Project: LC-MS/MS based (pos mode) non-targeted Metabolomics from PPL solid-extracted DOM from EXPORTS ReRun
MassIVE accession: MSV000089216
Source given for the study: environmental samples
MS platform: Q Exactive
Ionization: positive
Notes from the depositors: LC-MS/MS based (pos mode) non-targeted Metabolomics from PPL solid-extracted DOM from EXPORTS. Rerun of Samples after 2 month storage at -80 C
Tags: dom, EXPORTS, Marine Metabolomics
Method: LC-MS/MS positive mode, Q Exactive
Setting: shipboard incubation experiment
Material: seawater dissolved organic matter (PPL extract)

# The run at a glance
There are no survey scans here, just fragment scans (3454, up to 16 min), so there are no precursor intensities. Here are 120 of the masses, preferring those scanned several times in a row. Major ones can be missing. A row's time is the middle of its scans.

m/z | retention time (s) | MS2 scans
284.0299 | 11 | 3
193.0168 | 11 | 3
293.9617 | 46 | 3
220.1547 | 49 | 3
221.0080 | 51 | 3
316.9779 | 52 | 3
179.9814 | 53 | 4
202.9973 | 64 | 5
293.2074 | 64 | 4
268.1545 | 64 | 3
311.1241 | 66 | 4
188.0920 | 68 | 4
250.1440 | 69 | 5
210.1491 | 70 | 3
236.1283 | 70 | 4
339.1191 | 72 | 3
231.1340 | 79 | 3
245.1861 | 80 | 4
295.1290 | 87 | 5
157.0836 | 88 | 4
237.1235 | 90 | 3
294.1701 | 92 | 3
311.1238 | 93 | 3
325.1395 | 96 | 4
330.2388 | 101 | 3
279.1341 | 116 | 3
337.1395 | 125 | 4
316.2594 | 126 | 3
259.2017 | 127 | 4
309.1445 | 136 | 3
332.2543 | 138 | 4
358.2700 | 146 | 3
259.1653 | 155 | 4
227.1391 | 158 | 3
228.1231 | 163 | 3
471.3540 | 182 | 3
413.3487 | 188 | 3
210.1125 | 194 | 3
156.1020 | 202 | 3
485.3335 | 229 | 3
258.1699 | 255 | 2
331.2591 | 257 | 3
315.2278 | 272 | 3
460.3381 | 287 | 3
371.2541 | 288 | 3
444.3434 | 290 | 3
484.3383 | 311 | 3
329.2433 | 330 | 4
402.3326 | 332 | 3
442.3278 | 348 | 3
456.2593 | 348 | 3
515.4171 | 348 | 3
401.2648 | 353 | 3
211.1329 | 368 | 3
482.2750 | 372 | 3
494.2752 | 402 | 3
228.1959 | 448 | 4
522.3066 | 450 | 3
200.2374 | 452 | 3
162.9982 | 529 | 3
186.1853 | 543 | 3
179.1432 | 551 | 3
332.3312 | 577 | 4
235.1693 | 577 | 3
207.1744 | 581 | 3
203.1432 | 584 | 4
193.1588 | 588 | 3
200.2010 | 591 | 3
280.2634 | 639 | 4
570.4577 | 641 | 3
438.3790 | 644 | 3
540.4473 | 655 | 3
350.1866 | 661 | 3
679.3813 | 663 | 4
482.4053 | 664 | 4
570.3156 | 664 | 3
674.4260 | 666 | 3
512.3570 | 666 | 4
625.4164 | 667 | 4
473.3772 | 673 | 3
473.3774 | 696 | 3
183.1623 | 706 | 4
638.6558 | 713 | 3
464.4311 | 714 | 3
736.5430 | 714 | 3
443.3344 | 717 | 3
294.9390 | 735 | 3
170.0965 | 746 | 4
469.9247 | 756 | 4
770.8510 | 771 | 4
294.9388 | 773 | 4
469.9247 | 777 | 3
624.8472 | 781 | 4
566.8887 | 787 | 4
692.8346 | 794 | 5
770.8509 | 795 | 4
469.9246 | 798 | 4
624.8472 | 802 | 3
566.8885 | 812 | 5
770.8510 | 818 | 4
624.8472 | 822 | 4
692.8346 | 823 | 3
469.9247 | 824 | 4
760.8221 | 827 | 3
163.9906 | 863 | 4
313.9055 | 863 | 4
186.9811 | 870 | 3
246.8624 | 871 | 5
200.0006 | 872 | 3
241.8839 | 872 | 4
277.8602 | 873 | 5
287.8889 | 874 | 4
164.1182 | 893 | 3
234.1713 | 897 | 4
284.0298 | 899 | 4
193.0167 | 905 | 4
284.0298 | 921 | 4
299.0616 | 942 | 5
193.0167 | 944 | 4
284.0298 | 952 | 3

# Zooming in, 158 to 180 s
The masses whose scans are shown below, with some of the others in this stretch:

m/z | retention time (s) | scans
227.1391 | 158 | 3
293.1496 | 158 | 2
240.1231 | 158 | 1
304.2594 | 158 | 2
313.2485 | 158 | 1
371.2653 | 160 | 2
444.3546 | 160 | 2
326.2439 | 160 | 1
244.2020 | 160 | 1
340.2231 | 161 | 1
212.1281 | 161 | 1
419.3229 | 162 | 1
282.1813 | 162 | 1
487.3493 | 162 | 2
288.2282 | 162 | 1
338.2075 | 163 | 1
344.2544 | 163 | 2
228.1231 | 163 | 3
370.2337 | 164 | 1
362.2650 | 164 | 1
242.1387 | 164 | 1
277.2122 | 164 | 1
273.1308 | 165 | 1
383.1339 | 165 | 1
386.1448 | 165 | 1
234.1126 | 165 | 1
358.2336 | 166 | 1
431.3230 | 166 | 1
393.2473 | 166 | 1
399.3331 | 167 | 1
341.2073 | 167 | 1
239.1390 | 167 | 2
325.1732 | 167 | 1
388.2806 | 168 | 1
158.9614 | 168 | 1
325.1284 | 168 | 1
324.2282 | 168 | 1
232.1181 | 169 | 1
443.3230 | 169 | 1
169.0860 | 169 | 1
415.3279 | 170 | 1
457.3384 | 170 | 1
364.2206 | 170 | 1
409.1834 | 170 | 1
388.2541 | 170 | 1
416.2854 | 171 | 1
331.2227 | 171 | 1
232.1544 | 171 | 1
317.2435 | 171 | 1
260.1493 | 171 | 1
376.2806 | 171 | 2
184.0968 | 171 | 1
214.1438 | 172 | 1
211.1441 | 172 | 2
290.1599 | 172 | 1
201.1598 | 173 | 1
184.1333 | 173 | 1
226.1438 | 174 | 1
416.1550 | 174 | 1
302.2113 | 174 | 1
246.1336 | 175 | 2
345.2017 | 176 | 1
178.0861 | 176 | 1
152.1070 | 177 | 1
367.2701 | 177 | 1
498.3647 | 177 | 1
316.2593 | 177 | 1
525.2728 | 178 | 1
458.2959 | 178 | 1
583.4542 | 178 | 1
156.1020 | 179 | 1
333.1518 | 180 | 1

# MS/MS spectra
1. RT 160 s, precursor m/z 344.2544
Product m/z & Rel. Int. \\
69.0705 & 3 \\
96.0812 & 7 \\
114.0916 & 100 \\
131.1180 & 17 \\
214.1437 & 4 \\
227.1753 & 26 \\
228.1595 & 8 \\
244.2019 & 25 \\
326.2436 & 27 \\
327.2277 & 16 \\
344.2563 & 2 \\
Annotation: Ion C17H34N3O4+, likely [M+H]+ of C17H33N3O4; structure open. Estimated probability 0.90.
Fragment ions:
344.2563: C17H34N3O4+ (precursor)
244.2019: C12H26N3O2+
228.1595: C12H22NO3+
227.1753: C12H23N2O2+
131.1180: C6H15N2O+
114.0916: C6H12NO+
96.0812: C6H10N+

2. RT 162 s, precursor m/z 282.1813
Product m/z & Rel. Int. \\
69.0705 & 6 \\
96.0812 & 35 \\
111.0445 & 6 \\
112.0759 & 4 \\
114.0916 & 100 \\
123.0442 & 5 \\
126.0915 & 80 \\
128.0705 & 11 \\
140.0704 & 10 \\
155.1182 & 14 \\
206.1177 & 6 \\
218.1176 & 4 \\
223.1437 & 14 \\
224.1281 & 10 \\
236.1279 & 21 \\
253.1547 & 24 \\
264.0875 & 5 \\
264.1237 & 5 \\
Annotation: Tentative composition C14H24N3O3+. Estimated probability 0.80.
Fragment ions:
253.1547: C13H21N2O3+
224.1281: C12H18NO3+
218.1176: C13H16NO2+
206.1177: C12H16NO2+
155.1182: C8H15N2O+
140.0704: C7H10NO2+
128.0705: C6H10NO2+
126.0915: C7H12NO+
123.0442: C7H7O2+
114.0916: C6H12NO+
111.0445: C6H7O2+
96.0812: C6H10N+
69.0705: C5H9+

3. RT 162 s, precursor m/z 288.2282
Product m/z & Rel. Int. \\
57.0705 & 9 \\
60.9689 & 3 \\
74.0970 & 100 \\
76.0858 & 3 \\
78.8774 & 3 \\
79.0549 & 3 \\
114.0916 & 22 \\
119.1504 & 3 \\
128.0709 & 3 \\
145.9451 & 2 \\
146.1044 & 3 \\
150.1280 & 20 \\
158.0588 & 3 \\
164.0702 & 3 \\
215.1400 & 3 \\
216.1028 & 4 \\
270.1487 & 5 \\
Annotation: Candidate ion formulas, none certain: C14H30N3O3+ 0.69. The first would be C14H29N3O3 as [M+H]+. If C14H30N3O3+: assigned ions: 150.1280 C10H16N+, 114.0916 C6H12NO+, 74.0970 C4H12N+, 57.0705 C4H9+.

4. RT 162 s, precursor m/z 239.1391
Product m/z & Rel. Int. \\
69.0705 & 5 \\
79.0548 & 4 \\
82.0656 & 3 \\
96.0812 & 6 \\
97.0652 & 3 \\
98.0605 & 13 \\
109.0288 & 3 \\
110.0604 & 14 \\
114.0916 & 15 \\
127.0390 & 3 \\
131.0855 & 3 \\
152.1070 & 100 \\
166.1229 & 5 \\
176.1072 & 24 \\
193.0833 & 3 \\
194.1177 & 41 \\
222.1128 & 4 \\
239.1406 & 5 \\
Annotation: Composition C12H19N2O3+; not identified further. Estimated probability 1.00.
Fragment ions:
239.1406: C12H19N2O3+ (precursor)
194.1177: C11H16NO2+
176.1072: C11H14NO+
166.1229: C10H16NO+
152.1070: C9H14NO+
114.0916: C6H12NO+
110.0604: C6H8NO+
98.0605: C5H8NO+
96.0812: C6H10N+
69.0705: C5H9+

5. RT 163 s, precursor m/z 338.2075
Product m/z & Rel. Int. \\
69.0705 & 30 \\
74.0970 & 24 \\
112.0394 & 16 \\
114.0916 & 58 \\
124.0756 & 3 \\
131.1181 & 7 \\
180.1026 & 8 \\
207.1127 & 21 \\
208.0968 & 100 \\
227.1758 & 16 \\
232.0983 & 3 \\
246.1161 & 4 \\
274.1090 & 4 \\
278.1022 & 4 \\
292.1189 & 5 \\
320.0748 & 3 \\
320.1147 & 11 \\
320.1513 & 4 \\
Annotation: Ion C17H28N3O4+, likely [M+H]+ of C17H27N3O4; structure open. Estimated probability 0.96.
Fragment ions:
227.1758: C12H23N2O2+
208.0968: C11H14NO3+
207.1127: C11H15N2O2+
180.1026: C10H14NO2+
131.1181: C6H15N2O+
114.0916: C6H12NO+
112.0394: C5H6NO2+
74.0970: C4H12N+
69.0705: C5H9+

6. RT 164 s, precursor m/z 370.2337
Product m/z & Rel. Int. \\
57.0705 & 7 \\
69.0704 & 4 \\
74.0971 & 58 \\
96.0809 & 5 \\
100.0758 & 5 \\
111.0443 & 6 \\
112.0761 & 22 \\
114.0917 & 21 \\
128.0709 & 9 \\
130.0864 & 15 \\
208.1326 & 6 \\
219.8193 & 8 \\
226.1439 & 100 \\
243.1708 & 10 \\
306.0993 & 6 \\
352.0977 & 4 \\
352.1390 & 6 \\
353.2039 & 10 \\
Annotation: Composition C18H32N3O5+; not identified further. Estimated probability 0.97.
Fragment ions:
243.1708: C12H23N2O3+
226.1439: C12H20NO3+
130.0864: C6H12NO2+
128.0709: C6H10NO2+
114.0917: C6H12NO+
112.0761: C6H10NO+
111.0443: C6H7O2+
100.0758: C5H10NO+
96.0809: C6H10N+
74.0971: C4H12N+
69.0704: C5H9+
57.0705: C4H9+

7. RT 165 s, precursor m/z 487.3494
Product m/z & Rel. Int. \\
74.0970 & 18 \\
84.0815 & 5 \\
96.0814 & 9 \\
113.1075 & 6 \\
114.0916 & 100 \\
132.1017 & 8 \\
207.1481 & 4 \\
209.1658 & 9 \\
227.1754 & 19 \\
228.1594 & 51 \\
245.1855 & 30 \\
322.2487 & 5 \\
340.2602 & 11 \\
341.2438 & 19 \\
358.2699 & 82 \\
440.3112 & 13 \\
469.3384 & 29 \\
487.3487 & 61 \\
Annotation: Ion C24H47N4O6+, likely [M+H]+ of C24H46N4O6; structure open. Estimated probability 0.90.
Fragment ions:
487.3487: C24H47N4O6+ (precursor)
341.2438: C18H33N2O4+
340.2602: C18H34N3O3+
228.1594: C12H22NO3+
227.1754: C12H23N2O2+
209.1658: C12H21N2O+
132.1017: C6H14NO2+
114.0916: C6H12NO+
113.1075: C6H13N2+
96.0814: C6H10N+
84.0815: C5H10N+
74.0970: C4H12N+

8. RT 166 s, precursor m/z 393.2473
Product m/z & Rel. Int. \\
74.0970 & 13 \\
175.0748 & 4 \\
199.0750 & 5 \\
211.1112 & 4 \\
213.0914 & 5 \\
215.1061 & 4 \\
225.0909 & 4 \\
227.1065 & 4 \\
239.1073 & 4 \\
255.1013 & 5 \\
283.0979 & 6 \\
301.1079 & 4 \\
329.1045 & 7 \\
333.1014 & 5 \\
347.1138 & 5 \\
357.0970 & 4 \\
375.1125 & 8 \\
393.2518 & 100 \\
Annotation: Fragments with one fitting formula: 74.0970 C4H12N+.

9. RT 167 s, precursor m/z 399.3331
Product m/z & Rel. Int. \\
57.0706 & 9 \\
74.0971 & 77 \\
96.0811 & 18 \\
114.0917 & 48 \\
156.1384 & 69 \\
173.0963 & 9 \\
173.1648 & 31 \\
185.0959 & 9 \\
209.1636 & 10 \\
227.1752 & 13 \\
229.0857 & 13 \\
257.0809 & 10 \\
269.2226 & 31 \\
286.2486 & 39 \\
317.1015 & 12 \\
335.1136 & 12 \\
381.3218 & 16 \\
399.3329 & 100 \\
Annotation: Ion C21H43N4O3+, likely [M+H]+ of C21H42N4O3; structure open. Estimated probability 0.97.
Fragment ions:
399.3329: C21H43N4O3+ (precursor)
269.2226: C15H29N2O2+
185.0959: C13H13O+
173.1648: C9H21N2O+
173.0963: C12H13O+
156.1384: C9H18NO+
114.0917: C6H12NO+
96.0811: C6H10N+
74.0971: C4H12N+
57.0706: C4H9+

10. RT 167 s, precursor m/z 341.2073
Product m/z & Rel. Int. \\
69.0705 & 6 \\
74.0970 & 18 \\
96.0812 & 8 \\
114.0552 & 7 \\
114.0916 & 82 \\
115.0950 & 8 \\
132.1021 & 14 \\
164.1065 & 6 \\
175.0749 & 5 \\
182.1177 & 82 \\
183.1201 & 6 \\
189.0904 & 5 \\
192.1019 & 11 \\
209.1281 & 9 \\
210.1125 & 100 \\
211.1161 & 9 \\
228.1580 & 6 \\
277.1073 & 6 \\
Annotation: Ion C17H29N2O5+, likely [M+H]+ of C17H28N2O5; structure open. Estimated probability 0.90.
Fragment ions:
210.1125: C11H16NO3+
192.1019: C11H14NO2+
182.1177: C10H16NO2+
132.1021: C6H14NO2+
114.0916: C6H12NO+
114.0552: C5H8NO2+
96.0812: C6H10N+
74.0970: C4H12N+
69.0705: C5H9+

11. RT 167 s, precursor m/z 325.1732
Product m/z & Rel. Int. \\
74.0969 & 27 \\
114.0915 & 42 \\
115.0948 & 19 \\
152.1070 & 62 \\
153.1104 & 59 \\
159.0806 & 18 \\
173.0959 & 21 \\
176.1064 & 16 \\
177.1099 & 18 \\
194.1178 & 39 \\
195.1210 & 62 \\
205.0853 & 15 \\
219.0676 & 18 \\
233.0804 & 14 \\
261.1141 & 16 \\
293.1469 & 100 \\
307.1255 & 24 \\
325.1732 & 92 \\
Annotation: Tentative composition C14H26N2NaO5+. This ion alone may not settle the call.

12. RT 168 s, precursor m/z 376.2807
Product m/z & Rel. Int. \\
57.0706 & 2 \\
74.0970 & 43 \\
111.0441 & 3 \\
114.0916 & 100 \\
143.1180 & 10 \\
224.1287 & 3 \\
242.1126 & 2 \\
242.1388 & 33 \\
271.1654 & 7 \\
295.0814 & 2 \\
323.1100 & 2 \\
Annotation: Tentative composition C18H38N3O5+. This ion alone may not settle the call. Estimated probability 0.67.
Fragment ions:
143.1180: C7H15N2O+
114.0916: C6H12NO+
74.0970: C4H12N+

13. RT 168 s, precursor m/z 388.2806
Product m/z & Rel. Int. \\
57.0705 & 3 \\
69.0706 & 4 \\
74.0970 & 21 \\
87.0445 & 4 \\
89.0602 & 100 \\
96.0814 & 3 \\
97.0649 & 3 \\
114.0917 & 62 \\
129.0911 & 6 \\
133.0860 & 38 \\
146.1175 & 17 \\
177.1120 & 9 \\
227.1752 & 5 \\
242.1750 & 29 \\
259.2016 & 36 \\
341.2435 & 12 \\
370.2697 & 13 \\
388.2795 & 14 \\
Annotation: Ion C19H38N3O5+, likely [M+H]+ of C19H37N3O5; structure open. Estimated probability 0.85.
Fragment ions:
388.2795: C19H38N3O5+ (precursor)
259.2016: C13H27N2O3+
242.1750: C13H24NO3+
146.1175: C7H16NO2+
129.0911: C7H13O2+
114.0917: C6H12NO+
74.0970: C4H12N+
69.0706: C5H9+

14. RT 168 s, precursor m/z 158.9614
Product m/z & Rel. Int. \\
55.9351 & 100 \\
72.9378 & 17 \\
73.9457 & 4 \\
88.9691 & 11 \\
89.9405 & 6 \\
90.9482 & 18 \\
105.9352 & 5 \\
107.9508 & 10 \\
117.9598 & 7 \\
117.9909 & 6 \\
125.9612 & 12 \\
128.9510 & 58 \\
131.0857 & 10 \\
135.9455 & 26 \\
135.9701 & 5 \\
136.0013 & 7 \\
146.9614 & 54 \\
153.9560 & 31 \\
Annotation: Likely salt cluster ion. Estimated probability 0.80.

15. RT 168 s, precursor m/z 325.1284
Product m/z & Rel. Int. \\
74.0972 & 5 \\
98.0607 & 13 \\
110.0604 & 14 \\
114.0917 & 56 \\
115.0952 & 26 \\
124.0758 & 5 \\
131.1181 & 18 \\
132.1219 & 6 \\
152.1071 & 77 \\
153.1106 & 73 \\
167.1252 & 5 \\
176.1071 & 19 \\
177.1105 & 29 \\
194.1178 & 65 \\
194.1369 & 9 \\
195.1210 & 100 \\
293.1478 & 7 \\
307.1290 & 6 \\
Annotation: Tentative composition C16H21O7+. A better scan would help confirm this. Much of the strong signal is not assigned to this ion.

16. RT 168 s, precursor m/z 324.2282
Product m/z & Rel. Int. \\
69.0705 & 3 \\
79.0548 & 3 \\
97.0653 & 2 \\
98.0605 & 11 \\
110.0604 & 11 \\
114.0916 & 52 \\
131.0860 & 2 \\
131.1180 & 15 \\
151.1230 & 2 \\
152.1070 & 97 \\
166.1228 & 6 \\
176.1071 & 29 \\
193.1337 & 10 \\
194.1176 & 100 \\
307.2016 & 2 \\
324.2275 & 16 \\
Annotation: Ion C17H30N3O3+, likely [M+H]+ of C17H29N3O3; structure open. Estimated probability 0.86.
Fragment ions:
324.2275: C17H30N3O3+ (precursor)
194.1176: C11H16NO2+
193.1337: C11H17N2O+
176.1071: C11H14NO+
166.1228: C10H16NO+
152.1070: C9H14NO+
131.1180: C6H15N2O+
114.0916: C6H12NO+
110.0604: C6H8NO+
98.0605: C5H8NO+

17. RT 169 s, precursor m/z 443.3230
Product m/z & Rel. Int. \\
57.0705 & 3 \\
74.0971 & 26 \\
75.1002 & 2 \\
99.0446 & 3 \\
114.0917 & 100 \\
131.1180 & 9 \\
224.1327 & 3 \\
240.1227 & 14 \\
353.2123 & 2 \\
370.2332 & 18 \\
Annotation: Candidate ion formulas, none certain: C22H43N4O5+ 0.33. Fragments with one fitting formula: 131.1180 C6H15N2O+, 114.0917 C6H12NO+, 74.0971 C4H12N+.

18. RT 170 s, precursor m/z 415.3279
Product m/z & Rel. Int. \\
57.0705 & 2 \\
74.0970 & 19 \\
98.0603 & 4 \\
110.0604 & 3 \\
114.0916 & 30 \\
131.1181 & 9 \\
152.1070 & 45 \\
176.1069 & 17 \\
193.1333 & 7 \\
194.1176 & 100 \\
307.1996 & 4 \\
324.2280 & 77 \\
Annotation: Fragments with one fitting formula: 131.1181 C6H15N2O+, 114.0916 C6H12NO+, 74.0970 C4H12N+.

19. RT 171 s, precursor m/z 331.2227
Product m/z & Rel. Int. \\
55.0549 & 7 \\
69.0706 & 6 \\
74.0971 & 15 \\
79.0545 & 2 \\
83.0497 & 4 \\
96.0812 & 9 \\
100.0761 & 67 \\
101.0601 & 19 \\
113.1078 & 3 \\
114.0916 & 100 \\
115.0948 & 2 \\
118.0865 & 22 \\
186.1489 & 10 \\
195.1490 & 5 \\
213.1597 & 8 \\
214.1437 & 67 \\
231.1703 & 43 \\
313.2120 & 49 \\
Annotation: Ion C16H31N2O5+, likely [M+H]+ of C16H30N2O5; structure open. Estimated probability 0.96.
Fragment ions:
231.1703: C11H23N2O3+
214.1437: C11H20NO3+
213.1597: C11H21N2O2+
195.1490: C11H19N2O+
186.1489: C10H20NO2+
118.0865: C5H12NO2+
114.0916: C6H12NO+
101.0601: C5H9O2+
100.0761: C5H10NO+
96.0812: C6H10N+
74.0971: C4H12N+
69.0706: C5H9+
55.0549: C4H7+

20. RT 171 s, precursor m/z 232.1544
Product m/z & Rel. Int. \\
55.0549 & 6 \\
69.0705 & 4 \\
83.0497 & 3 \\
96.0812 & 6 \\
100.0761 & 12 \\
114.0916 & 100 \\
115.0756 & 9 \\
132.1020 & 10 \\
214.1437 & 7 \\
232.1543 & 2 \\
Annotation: Composition C11H22NO4+; not identified further. Estimated probability 1.00.
Fragment ions:
232.1543: C11H22NO4+ (precursor)
214.1437: C11H20NO3+
132.1020: C6H14NO2+
115.0756: C6H11O2+
114.0916: C6H12NO+
100.0761: C5H10NO+
96.0812: C6H10N+
55.0549: C4H7+

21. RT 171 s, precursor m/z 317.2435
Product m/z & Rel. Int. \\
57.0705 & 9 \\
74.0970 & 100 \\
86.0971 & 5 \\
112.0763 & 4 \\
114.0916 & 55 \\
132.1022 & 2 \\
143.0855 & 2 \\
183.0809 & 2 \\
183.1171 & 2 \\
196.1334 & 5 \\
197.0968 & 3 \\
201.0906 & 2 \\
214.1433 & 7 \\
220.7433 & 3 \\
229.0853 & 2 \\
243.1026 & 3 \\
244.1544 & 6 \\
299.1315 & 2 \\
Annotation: Ion C16H33N2O4+, likely [M+H]+ of C16H32N2O4; structure open. Estimated probability 0.85. Class: Fatty Acyls. A better scan would help confirm this.
Possible structures for C16H32N2O4 [M+H]+ (probability):
O=C(CCCCC(=O)NCCCCCO)NCCCCCO (in silico) (13%)
other (87%)
Fragment ions:
244.1544: C12H22NO4+
114.0916: C6H12NO+
112.0763: C6H10NO+
86.0971: C5H12N+
74.0970: C4H12N+
57.0705: C4H9+

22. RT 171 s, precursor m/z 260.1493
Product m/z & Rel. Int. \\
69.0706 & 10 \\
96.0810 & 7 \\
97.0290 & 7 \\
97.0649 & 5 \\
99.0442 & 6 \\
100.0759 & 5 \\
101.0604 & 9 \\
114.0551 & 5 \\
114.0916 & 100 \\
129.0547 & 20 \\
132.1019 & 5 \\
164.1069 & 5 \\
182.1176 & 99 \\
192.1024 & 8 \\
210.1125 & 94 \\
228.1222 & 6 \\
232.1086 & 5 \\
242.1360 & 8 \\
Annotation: [M+H]+ of C12H21NO5; a weak lead is 6-(5-carboxypentylamino)-6-oxohexanoic acid, O=C(O)CCCCCNC(=O)CCCCC(=O)O or something close to it. Estimated probability 0.51.
Possible structures for C12H21NO5 [M+H]+ (probability):
6-(5-carboxypentylamino)-6-oxohexanoic acid, O=C(O)CCCCCNC(=O)CCCCC(=O)O (33%)
other (67%)
Fragment ions:
210.1125: C11H16NO3+
192.1024: C11H14NO2+
182.1176: C10H16NO2+
164.1069: C10H14NO+
132.1019: C6H14NO2+
129.0547: C6H9O3+
114.0916: C6H12NO+
114.0551: C5H8NO2+
101.0604: C5H9O2+
100.0759: C5H10NO+
99.0442: C5H7O2+
97.0649: C6H9O+
97.0290: C5H5O2+
96.0810: C6H10N+
69.0706: C5H9+

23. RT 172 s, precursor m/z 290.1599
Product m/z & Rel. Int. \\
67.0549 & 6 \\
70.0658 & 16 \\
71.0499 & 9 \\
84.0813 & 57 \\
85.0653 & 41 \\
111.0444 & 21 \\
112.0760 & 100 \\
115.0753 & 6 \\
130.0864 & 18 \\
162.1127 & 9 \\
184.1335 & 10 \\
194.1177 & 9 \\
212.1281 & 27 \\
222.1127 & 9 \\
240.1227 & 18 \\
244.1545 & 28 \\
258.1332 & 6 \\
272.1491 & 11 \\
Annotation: Ion C13H24NO6+, likely [M+H]+ of C13H23NO6; structure open. Estimated probability 0.96.
Fragment ions:
244.1545: C12H22NO4+
222.1127: C12H16NO3+
212.1281: C11H18NO3+
194.1177: C11H16NO2+
184.1335: C10H18NO2+
162.1127: C7H16NO3+
130.0864: C6H12NO2+
115.0753: C6H11O2+
112.0760: C6H10NO+
111.0444: C6H7O2+
85.0653: C5H9O+
84.0813: C5H10N+
71.0499: C4H7O+
70.0658: C4H8N+
67.0549: C5H7+

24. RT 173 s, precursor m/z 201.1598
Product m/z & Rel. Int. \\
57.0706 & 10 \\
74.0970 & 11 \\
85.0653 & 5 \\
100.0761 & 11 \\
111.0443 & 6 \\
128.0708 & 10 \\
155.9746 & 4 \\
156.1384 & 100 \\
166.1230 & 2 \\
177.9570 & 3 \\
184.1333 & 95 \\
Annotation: Ion C10H21N2O2+, likely [M+H]+ of C10H20N2O2; structure open. Estimated probability 0.99. Class: Fatty Acyls.
Possible structures for C10H20N2O2 [M+H]+ (probability):
N'-butylhexanediamide, CCCCNC(=O)CCCCC(N)=O (27%)
other (73%)
Fragment ions:
184.1333: C10H18NO2+
156.1384: C9H18NO+
128.0708: C6H10NO2+
100.0761: C5H10NO+
85.0653: C5H9O+
74.0970: C4H12N+
57.0706: C4H9+

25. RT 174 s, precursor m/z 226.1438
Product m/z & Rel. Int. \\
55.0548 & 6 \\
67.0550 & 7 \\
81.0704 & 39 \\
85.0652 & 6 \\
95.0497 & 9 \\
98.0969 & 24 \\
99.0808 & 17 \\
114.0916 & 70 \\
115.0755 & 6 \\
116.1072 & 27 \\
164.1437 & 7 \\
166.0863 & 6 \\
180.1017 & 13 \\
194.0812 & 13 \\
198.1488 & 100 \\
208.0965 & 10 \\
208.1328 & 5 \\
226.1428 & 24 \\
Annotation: Composition C12H20NO3+; not identified further. Estimated probability 1.00.
Fragment ions:
226.1428: C12H20NO3+ (precursor)
198.1488: C11H20NO2+
180.1017: C10H14NO2+
166.0863: C9H12NO2+
164.1437: C11H18N+
116.1072: C6H14NO+
115.0755: C6H11O2+
114.0916: C6H12NO+
99.0808: C6H11O+
98.0969: C6H12N+
95.0497: C6H7O+
85.0652: C5H9O+
81.0704: C6H9+
67.0550: C5H7+
55.0548: C4H7+

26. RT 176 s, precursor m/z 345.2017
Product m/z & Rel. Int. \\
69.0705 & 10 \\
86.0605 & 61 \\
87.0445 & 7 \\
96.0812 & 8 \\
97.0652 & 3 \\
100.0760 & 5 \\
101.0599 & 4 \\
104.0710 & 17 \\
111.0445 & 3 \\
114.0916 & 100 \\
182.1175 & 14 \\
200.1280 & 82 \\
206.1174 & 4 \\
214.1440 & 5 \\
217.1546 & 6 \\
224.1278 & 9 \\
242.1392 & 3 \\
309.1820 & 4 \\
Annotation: Ion C16H29N2O6+, likely [M+H]+ of C16H28N2O6; structure open. Estimated probability 1.00. Class: Carboxylic acids and derivatives.
Possible structures for C16H28N2O6 [M+H]+ (probability):
O=C(O)CCCCC(=O)NCCCCCC(=O)NCCCC(=O)O (in silico) (17%)
other (83%)
Fragment ions:
309.1820: C16H25N2O4+
217.1546: C10H21N2O3+
214.1440: C11H20NO3+
200.1280: C10H18NO3+
182.1175: C10H16NO2+
114.0916: C6H12NO+
104.0710: C4H10NO2+
100.0760: C5H10NO+
96.0812: C6H10N+
87.0445: C4H7O2+
86.0605: C4H8NO+
69.0705: C5H9+

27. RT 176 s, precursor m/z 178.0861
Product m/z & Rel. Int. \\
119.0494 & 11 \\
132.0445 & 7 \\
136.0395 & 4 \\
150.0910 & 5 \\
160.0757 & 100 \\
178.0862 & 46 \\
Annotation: Composition C10H12NO2+; not identified further. Estimated probability 1.00.
Possible structures for C10H11NO2 [M+H]+ (probability):
2-oxo-N-(p-tolyl)propanamide, CC(=O)C(=O)Nc1ccc(C)cc1 (6%)
5-Hydroxytryptophol, OCCc1c[nH]c2ccc(O)cc12 (5%)
other (89%)
Fragment ions:
178.0862: C10H12NO2+ (precursor)
160.0757: C10H10NO+
150.0910: C9H12NO+
132.0445: C8H6NO+
119.0494: C8H7O+

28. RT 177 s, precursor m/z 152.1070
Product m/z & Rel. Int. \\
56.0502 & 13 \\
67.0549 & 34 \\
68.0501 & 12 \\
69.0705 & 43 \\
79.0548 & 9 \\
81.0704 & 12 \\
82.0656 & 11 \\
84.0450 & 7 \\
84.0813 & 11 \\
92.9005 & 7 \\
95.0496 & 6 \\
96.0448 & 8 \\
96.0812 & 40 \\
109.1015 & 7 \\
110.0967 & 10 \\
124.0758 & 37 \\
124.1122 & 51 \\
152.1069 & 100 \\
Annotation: Composition C9H14NO+; not identified further. Estimated probability 1.00.
Fragment ions:
152.1069: C9H14NO+ (precursor)
124.1122: C8H14N+
124.0758: C7H10NO+
110.0967: C7H12N+
109.1015: C8H13+
96.0812: C6H10N+
96.0448: C5H6NO+
95.0496: C6H7O+
84.0813: C5H10N+
84.0450: C4H6NO+
82.0656: C5H8N+
81.0704: C6H9+
79.0548: C6H7+
69.0705: C5H9+
68.0501: C4H6N+
67.0549: C5H7+
56.0502: C3H6N+

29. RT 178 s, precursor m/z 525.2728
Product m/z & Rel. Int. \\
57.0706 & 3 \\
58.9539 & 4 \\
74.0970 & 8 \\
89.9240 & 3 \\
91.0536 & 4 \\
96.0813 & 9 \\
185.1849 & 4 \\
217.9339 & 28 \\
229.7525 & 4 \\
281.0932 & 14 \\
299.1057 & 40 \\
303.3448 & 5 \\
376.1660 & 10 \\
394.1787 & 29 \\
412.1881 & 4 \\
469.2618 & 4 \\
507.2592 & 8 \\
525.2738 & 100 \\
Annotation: Fragments with one fitting formula: 96.0813 C6H10N+, 74.0970 C4H12N+.

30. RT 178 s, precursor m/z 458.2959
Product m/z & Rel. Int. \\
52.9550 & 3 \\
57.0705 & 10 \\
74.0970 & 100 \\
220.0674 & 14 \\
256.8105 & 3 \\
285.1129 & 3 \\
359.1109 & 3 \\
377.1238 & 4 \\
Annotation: Fragments with one fitting formula: 74.0970 C4H12N+, 57.0705 C4H9+.

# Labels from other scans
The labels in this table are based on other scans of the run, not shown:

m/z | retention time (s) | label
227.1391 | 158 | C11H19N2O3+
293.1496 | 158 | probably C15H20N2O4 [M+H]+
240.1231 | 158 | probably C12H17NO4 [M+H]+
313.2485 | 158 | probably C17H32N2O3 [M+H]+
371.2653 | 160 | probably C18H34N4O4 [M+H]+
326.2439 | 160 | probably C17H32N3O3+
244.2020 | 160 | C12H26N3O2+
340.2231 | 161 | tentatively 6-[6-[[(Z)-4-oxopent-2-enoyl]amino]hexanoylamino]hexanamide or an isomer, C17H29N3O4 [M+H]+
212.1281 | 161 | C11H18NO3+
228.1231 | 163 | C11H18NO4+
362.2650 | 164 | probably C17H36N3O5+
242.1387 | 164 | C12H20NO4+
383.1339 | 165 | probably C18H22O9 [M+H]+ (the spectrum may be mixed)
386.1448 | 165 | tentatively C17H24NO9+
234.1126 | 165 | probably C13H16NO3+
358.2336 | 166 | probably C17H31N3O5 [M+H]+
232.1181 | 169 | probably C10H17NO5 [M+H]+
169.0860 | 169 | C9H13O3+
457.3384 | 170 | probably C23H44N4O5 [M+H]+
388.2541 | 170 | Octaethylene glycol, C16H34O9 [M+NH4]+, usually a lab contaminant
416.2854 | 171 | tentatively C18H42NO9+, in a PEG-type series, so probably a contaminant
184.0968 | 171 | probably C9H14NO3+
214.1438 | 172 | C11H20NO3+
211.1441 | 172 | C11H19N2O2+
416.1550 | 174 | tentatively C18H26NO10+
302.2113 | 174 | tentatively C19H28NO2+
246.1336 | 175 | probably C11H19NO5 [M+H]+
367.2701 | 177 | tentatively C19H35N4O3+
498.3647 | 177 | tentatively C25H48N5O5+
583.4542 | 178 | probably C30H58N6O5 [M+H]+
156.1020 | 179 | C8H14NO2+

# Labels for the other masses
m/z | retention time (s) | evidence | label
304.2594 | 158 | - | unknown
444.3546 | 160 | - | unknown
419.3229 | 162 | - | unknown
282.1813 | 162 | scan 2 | tentatively C14H24N3O3+
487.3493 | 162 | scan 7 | probably C24H46N4O6 [M+H]+
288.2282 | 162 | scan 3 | unknown
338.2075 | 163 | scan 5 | probably C17H27N3O4 [M+H]+
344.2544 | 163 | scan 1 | probably C17H33N3O4 [M+H]+
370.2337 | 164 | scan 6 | C18H32N3O5+
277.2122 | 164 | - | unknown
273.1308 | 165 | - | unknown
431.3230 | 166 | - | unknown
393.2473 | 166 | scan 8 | unknown
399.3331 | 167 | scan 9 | probably C21H42N4O3 [M+H]+
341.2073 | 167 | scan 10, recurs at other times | probably C17H28N2O5 [M+H]+ (perhaps background, or a peak's tail)
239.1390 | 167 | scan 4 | C12H19N2O3+
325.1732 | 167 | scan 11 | tentatively C14H26N2NaO5+
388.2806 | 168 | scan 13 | probably C19H37N3O5 [M+H]+
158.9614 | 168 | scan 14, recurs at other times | probably a salt cluster ion (perhaps background, or a peak's tail)
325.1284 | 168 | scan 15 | tentatively C16H21O7+ (the spectrum may be mixed)
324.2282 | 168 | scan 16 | probably C17H29N3O3 [M+H]+
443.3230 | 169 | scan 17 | unknown
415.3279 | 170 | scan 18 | unknown
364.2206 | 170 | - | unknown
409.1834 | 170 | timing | probably [M+K]+ of the molecule that gives 388.2541 (Octaethylene glycol), usually a lab contaminant
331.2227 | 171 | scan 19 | probably C16H30N2O5 [M+H]+
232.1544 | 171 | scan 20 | C11H22NO4+
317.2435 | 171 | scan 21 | probably C16H32N2O4 [M+H]+
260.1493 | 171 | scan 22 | tentatively 6-(5-carboxypentylamino)-6-oxohexanoic acid or an isomer, C12H21NO5 [M+H]+, usually a lab contaminant
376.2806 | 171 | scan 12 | tentatively C18H38N3O5+
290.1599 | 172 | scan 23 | probably C13H23NO6 [M+H]+
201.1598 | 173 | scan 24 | probably C10H20N2O2 [M+H]+
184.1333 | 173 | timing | probably [M+H-NH3]+ of the molecule that gives 201.1598 (C10H20N2O2)
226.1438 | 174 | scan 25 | C12H20NO3+
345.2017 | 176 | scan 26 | probably C16H28N2O6 [M+H]+
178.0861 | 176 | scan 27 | C10H12NO2+
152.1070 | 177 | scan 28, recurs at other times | C9H14NO+ (perhaps background, or a peak's tail)
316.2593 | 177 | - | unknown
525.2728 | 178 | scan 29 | unknown
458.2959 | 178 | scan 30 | unknown
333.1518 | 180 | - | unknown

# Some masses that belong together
- At 170 s, 2 masses probably come from one molecule, Octaethylene glycol (C16H34O9), usually a lab contaminant: 388.2541 [M+NH4]+ and 409.1834 [M+K]+.
- At 173 s, 2 masses probably come from one molecule, C10H20N2O2: 201.1598 [M+H]+ and 184.1333 [M+H-NH3]+.